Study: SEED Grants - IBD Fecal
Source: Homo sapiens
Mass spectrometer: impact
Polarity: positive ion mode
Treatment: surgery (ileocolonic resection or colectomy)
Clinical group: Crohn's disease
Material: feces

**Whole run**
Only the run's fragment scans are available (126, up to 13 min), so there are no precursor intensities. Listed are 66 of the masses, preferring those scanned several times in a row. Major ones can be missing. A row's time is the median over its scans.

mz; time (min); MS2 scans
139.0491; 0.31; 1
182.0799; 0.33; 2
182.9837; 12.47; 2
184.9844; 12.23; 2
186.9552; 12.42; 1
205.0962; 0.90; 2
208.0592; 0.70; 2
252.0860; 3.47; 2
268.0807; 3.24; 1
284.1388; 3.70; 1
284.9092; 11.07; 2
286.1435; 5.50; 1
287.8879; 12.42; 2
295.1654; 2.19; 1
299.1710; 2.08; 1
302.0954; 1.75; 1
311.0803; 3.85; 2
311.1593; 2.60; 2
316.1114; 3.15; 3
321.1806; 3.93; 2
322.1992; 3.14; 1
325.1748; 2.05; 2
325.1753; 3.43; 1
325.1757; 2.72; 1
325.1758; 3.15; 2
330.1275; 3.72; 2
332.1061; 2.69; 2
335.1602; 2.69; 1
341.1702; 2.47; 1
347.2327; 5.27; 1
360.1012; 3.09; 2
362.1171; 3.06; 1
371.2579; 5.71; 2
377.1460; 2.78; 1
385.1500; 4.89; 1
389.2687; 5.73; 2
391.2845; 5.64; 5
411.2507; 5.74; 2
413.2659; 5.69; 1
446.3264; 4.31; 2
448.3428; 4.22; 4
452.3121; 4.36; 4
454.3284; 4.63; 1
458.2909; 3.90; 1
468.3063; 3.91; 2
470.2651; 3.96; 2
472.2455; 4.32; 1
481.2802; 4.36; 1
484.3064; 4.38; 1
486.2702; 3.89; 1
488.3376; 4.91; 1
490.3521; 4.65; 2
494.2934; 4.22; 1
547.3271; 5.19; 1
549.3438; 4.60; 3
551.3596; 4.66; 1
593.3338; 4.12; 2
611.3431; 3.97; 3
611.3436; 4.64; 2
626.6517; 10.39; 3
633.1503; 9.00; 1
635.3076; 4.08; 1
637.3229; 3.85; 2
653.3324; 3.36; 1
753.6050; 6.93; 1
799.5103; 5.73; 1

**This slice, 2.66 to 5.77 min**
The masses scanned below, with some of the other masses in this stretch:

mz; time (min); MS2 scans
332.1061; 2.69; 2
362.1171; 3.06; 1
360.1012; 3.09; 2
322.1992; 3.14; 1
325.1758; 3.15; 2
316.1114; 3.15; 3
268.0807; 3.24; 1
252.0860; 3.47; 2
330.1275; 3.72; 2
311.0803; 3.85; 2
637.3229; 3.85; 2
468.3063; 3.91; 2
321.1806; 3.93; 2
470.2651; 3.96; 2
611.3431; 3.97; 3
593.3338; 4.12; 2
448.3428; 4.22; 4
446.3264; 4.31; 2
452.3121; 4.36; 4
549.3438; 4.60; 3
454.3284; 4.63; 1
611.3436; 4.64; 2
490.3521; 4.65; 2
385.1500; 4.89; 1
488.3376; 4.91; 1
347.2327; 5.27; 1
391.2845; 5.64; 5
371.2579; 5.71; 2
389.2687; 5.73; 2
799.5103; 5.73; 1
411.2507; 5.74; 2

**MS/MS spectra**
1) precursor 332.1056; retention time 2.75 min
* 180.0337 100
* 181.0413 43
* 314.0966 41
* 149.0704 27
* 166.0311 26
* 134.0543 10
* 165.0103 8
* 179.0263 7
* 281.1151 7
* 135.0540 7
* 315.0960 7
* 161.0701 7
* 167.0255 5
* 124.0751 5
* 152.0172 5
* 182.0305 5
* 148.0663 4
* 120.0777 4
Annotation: Likely formula C16H17N3O3S ([M+H]+, ion C16H18N3O3S+). Estimated probability 0.97.
Chance of each structure for C16H17N3O3S [M+H]+: COc1ccc2nc(SCc3[nH]cc(C)c(=O)c3CO)[nH]c2c1 (in silico) 0.16; COc1ccc2nc(S(=O)Cc3[nH]cc(C)c(=O)c3C)[nH]c2c1 0.05; not listed 0.79
Peak assignments: 181.0413 C8H9N2OS+; 180.0337 C8H8N2OS+•; 179.0263 C8H7N2OS+; 167.0255 C7H7N2OS+; 166.0311 C8H8NOS+; 165.0103 C7H5N2OS+; 161.0701 C9H9N2O+; 149.0704 C8H9N2O+; 135.0540 C7H7N2O+; 134.0543 C3H8N3O3+; 124.0751 C7H10NO+

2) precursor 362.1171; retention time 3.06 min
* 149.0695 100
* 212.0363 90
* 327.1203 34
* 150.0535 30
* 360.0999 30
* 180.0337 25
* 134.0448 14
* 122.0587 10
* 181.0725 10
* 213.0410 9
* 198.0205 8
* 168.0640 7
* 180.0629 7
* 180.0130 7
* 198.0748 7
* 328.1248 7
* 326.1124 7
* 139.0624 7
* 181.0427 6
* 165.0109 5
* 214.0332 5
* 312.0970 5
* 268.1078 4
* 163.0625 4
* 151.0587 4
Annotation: Likely formula C17H19N3O4S ([M+H]+, ion C17H20N3O4S+). Estimated probability 0.78.
Chance of each structure for C17H19N3O4S [M+H]+: 5-hydroxyomeprazole, COc1ccc2nc([S+]([O-])Cc3ncc(CO)c(OC)c3C)[nH]c2c1 0.14; not listed 0.86
Peak assignments: 327.1203 C17H17N3O4+•; 326.1124 C17H16N3O4+; 312.0970 C16H14N3O4+; 212.0363 C9H10NO3S+; 198.0748 C9H12NO4+; 198.0205 C8H8NO3S+; 181.0427 C8H9N2OS+; 180.0337 C8H8N2OS+•; 168.0640 C8H10NO3+; 165.0109 C7H5N2OS+; 150.0535 C8H8NO2+; 149.0695 C8H9N2O+; 134.0448 C4H8NO4+; 122.0587 C7H8NO+

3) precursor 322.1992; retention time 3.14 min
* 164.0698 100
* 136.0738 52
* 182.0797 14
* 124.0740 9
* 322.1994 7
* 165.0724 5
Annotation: Formula candidates: C16H29NNaO4+, score 0.08.

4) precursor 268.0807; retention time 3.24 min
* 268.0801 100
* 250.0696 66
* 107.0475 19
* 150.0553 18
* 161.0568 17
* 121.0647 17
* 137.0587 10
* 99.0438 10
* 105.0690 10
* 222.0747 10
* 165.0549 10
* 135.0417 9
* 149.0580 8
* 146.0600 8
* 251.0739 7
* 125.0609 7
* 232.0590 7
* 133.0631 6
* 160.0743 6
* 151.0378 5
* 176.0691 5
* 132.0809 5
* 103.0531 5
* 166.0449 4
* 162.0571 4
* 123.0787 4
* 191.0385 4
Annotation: Likely formula C12H13NO6 ([M+H]+, ion C12H14NO6+). Estimated probability 0.86.
Peak assignments: 268.0801 precursor; 250.0696 C12H12NO5+ loss of H2O; 232.0590 C12H10NO4+ loss of 2 H2O; 222.0747 C11H12NO4+ loss of CH2O2; 176.0691 C10H10NO2+ loss of C2H4O4; 160.0743 C10H10NO+; 151.0378 C8H7O3+; 149.0580 C9H9O2+; 146.0600 C9H8NO+; 137.0587 C8H9O2+; 133.0631 C9H9O+; 123.0787 C8H11O+; 121.0647 C8H9O+; 107.0475 C7H7O+; 105.0690 C8H9+; 103.0531 C8H7+; 99.0438 C5H7O2+

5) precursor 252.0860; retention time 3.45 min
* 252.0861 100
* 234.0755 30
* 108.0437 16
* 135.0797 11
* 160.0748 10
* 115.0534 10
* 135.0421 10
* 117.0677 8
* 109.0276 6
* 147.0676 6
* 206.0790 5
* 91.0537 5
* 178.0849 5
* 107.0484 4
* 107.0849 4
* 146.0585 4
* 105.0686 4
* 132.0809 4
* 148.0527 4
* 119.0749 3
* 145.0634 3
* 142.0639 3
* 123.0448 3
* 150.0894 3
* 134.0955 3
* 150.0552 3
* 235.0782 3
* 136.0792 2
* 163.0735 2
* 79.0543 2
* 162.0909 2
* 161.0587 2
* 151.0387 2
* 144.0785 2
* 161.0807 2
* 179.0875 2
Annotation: Ion formula probably C12H14NO5+. Estimated probability 0.67.
Peak assignments: 252.0861 precursor; 234.0755 C12H12NO4+ loss of H2O; 206.0790 C11H12NO3+ loss of CH2O2; 178.0849 C10H12NO2+ loss of C2H2O3; 163.0735 C10H11O2+ loss of C2H3NO3; 162.0909 C10H12NO+ loss of C2H2O4; 161.0587 C10H9O2+ loss of C2H5NO3; 160.0748 C10H10NO+ loss of C2H4O4; 151.0387 C8H7O3+; 150.0894 C9H12NO+; 147.0676 C9H9NO+•; 146.0585 C9H8NO+; 145.0634 C10H9O+; 142.0639 C10H8N+; 135.0797 C9H11O+; 135.0421 C8H7O2+; 134.0955 C9H12N+; 115.0534 C9H7+; 109.0276 C6H5O2+; 108.0437 C6H6NO+; 107.0849 C8H11+; 107.0484 C7H7O+; 105.0686 C8H9+; 91.0537 C7H7+; 79.0543 C6H7+

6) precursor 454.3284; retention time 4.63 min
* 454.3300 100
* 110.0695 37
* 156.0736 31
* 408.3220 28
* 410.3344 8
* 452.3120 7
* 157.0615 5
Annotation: Neutral losses: CO2 to 410.3344, CH2O2 to 408.3220.

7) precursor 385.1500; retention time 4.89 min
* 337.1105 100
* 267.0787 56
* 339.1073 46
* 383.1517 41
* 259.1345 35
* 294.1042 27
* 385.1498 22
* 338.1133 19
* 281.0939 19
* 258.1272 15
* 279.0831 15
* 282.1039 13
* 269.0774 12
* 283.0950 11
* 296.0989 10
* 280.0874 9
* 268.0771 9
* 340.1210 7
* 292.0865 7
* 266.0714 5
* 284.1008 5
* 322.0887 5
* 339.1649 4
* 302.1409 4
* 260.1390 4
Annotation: Formula candidates: C20H22FN4OS+, score 0.90. The first would be C20H21FN4OS as [M+H]+. Assuming C20H22FN4OS+: peaks explained: 337.1105 C18H17N4OS+, 279.0831 C18H15OS+, 269.0774 C17H14FS+, 268.0771 C16H14NOS+, 259.1345 C14H16FN4+. Neutral losses: C2H6O to 339.1073.

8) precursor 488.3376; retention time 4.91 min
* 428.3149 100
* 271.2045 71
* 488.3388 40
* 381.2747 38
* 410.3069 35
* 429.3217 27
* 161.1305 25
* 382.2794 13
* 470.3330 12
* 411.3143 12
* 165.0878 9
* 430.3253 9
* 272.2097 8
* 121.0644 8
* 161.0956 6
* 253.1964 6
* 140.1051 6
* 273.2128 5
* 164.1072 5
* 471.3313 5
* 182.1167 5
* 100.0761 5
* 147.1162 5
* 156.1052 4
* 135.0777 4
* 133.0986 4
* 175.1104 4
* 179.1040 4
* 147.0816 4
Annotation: Likely formula C29H45NO5 ([M+H]+, ion C29H46NO5+). Estimated probability 0.95.
Peak assignments: 488.3388 precursor; 429.3217 C27H43NO3+•; 428.3149 C27H42NO3+ loss of C2H4O2; 381.2747 C26H37O2+; 271.2045 C19H27O+; 182.1167 C10H16NO2+; 175.1104 C12H15O+; 161.1305 C12H17+; 161.0956 C11H13O+; 147.1162 C11H15+; 140.1051 C8H14NO+; 121.0644 C8H9O+

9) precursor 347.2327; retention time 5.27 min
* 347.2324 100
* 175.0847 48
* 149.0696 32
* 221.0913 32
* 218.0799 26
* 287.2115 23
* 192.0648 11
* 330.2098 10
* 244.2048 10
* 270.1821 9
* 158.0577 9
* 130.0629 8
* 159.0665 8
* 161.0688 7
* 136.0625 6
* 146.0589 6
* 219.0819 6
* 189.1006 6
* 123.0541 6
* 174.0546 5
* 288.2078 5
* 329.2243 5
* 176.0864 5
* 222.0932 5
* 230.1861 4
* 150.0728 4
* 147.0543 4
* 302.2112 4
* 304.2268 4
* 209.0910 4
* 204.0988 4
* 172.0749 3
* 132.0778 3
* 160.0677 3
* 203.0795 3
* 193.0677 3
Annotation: Likely formula C20H30N2O3 ([M+H]+, ion C20H31N2O3+). Estimated probability 0.89.
Peak assignments: 347.2324 precursor; 288.2078 C19H28O2+•; 270.1821 C18H24NO+ loss of C2H7NO2; 244.2048 C17H26N+; 221.0913 C11H13N2O3+; 218.0799 C12H12NO3+; 209.0910 C10H13N2O3+; 203.0795 C11H11N2O2+; 192.0648 C10H10NO3+; 189.1006 C11H13N2O+; 175.0847 C10H11N2O+; 174.0546 C10H8NO2+; 172.0749 C11H10NO+; 161.0688 C9H9N2O+; 159.0665 C10H9NO+•; 149.0696 C8H9N2O+; 147.0543 C8H7N2O+; 146.0589 C9H8NO+; 136.0625 C7H8N2O+•; 123.0541 C6H7N2O+

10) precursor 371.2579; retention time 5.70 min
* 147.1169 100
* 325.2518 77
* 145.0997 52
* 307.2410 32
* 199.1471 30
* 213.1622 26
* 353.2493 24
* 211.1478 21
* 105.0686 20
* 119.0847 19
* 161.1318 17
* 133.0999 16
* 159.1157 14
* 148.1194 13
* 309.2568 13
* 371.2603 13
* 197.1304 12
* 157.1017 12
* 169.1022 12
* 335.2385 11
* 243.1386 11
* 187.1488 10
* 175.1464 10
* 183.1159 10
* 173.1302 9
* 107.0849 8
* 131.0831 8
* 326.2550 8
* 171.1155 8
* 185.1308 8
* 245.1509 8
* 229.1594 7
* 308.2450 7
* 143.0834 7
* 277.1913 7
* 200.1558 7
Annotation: Composition C24H35O3+; not identified further. Estimated probability 1.00. Class: Steroids and steroid derivatives.
Peak assignments: 325.2518 C23H33O+ loss of CH2O2; 309.2568 C23H33+ loss of CH2O3; 307.2410 C23H31+ loss of CH2O2 + H2O; 245.1509 C16H21O2+; 213.1622 C16H21+; 199.1471 C15H19+; 197.1304 C15H17+; 185.1308 C14H17+; 183.1159 C14H15+; 175.1464 C13H19+; 173.1302 C13H17+; 171.1155 C13H15+; 161.1318 C12H17+; 159.1157 C12H15+; 145.0997 C11H13+; 133.0999 C10H13+; 119.0847 C9H11+; 107.0849 C8H11+; 105.0686 C8H9+

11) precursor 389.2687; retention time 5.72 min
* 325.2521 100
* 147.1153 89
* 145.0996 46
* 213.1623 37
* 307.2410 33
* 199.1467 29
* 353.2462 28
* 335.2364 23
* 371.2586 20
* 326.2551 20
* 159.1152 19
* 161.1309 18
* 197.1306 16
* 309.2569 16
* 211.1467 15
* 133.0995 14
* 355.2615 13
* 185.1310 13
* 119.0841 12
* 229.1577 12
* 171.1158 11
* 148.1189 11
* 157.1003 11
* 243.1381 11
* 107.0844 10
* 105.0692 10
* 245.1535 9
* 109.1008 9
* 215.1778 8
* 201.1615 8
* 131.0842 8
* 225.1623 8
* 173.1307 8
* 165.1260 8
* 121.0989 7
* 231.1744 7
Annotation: [M+H]+ of C24H36O4; best candidate, uncertain: 3,12-Diketocholanic acid, CC(CCC(=O)O)C1CCC2C3CCC4CC(=O)CCC4(C)C3CC(=O)C12C. Estimated probability 0.69. Class: Steroids and steroid derivatives.
Chance of each structure for C24H36O4 [M+H]+: 3,12-Diketocholanic acid, CC(CCC(=O)O)C1CCC2C3CCC4CC(=O)CCC4(C)C3CC(=O)C12C 0.69; 7,12-Dioxo-5beta-cholan-24-oic acid, CC(CCC(=O)O)C1CCC2C3C(=O)CC4CCCCC4(C)C3CC(=O)C12C 0.03; not listed 0.28
Peak assignments: 353.2462 C24H33O2+ loss of 2 H2O; 335.2364 C24H31O+ loss of 3 H2O; 325.2521 C23H33O+ loss of CH2O2 + H2O; 309.2569 C23H33+ loss of CH4O4; 307.2410 C23H31+; 229.1577 C16H21O+; 225.1623 C17H21+; 215.1778 C16H23+; 213.1623 C16H21+; 211.1467 C16H19+; 201.1615 C15H21+; 199.1467 C15H19+; 197.1306 C15H17+; 185.1310 C14H17+; 173.1307 C13H17+; 171.1158 C13H15+; 165.1260 C11H17O+; 161.1309 C12H17+; 159.1152 C12H15+; 157.1003 C12H13+; 147.1153 C11H15+; 145.0996 C11H13+; 133.0995 C10H13+; 131.0842 C10H11+; 119.0841 C9H11+; 109.1008 C8H13+; 107.0844 C8H11+; 105.0692 C8H9+

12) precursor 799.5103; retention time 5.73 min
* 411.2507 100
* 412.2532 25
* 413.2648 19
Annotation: Elutes with scan 11, and the two masses fit one molecule, C24H36O4, as [M+H]+ there and [2M+Na]+ here. The ion is then C48H72NaO8+.
Peak assignments: 411.2507 C26H35O4+

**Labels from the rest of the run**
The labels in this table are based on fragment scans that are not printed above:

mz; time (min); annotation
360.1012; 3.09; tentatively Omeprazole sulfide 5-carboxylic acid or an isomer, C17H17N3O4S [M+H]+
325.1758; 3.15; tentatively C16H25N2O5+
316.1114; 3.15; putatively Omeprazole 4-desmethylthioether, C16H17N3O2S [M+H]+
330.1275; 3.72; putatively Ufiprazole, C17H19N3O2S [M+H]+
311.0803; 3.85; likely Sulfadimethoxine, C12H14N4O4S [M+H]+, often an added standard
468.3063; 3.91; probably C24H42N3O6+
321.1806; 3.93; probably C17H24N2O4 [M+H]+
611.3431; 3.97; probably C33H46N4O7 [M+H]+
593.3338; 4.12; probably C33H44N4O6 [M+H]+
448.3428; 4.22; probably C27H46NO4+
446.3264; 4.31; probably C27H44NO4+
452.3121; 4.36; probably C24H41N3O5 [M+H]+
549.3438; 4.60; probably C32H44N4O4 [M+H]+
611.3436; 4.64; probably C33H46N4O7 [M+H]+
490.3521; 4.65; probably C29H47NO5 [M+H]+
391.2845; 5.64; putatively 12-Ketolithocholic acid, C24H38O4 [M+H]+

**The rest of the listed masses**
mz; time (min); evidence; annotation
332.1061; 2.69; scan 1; probably C16H17N3O3S [M+H]+
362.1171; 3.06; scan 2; probably C17H19N3O4S [M+H]+
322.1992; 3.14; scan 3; unassigned
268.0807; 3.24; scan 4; probably C12H13NO6 [M+H]+
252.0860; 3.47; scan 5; tentatively C12H14NO5+
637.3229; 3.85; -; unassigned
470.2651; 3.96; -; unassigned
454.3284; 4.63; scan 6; unassigned
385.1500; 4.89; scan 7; unassigned
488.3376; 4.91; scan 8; probably C29H45NO5 [M+H]+
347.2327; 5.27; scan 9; probably C20H30N2O3 [M+H]+
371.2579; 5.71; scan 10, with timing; probably [M+H-H2O]+ of the molecule that gives 389.2687 (tentatively 3,12-Diketocholanic acid)
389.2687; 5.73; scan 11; tentatively 3,12-Diketocholanic acid, C24H36O4 [M+H]+
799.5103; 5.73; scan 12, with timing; probably [2M+Na]+ of the molecule that gives 389.2687 (tentatively 3,12-Diketocholanic acid)
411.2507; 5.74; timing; probably [M+Na]+ of the molecule that gives 389.2687 (tentatively 3,12-Diketocholanic acid)

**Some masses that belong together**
- At 5.73 min, 4 masses probably come from one molecule, tentatively 3,12-Diketocholanic acid (C24H36O4): 389.2687 [M+H]+, 411.2507 [M+Na]+, 371.2579 [M+H-H2O]+ and 799.5103 [2M+Na]+.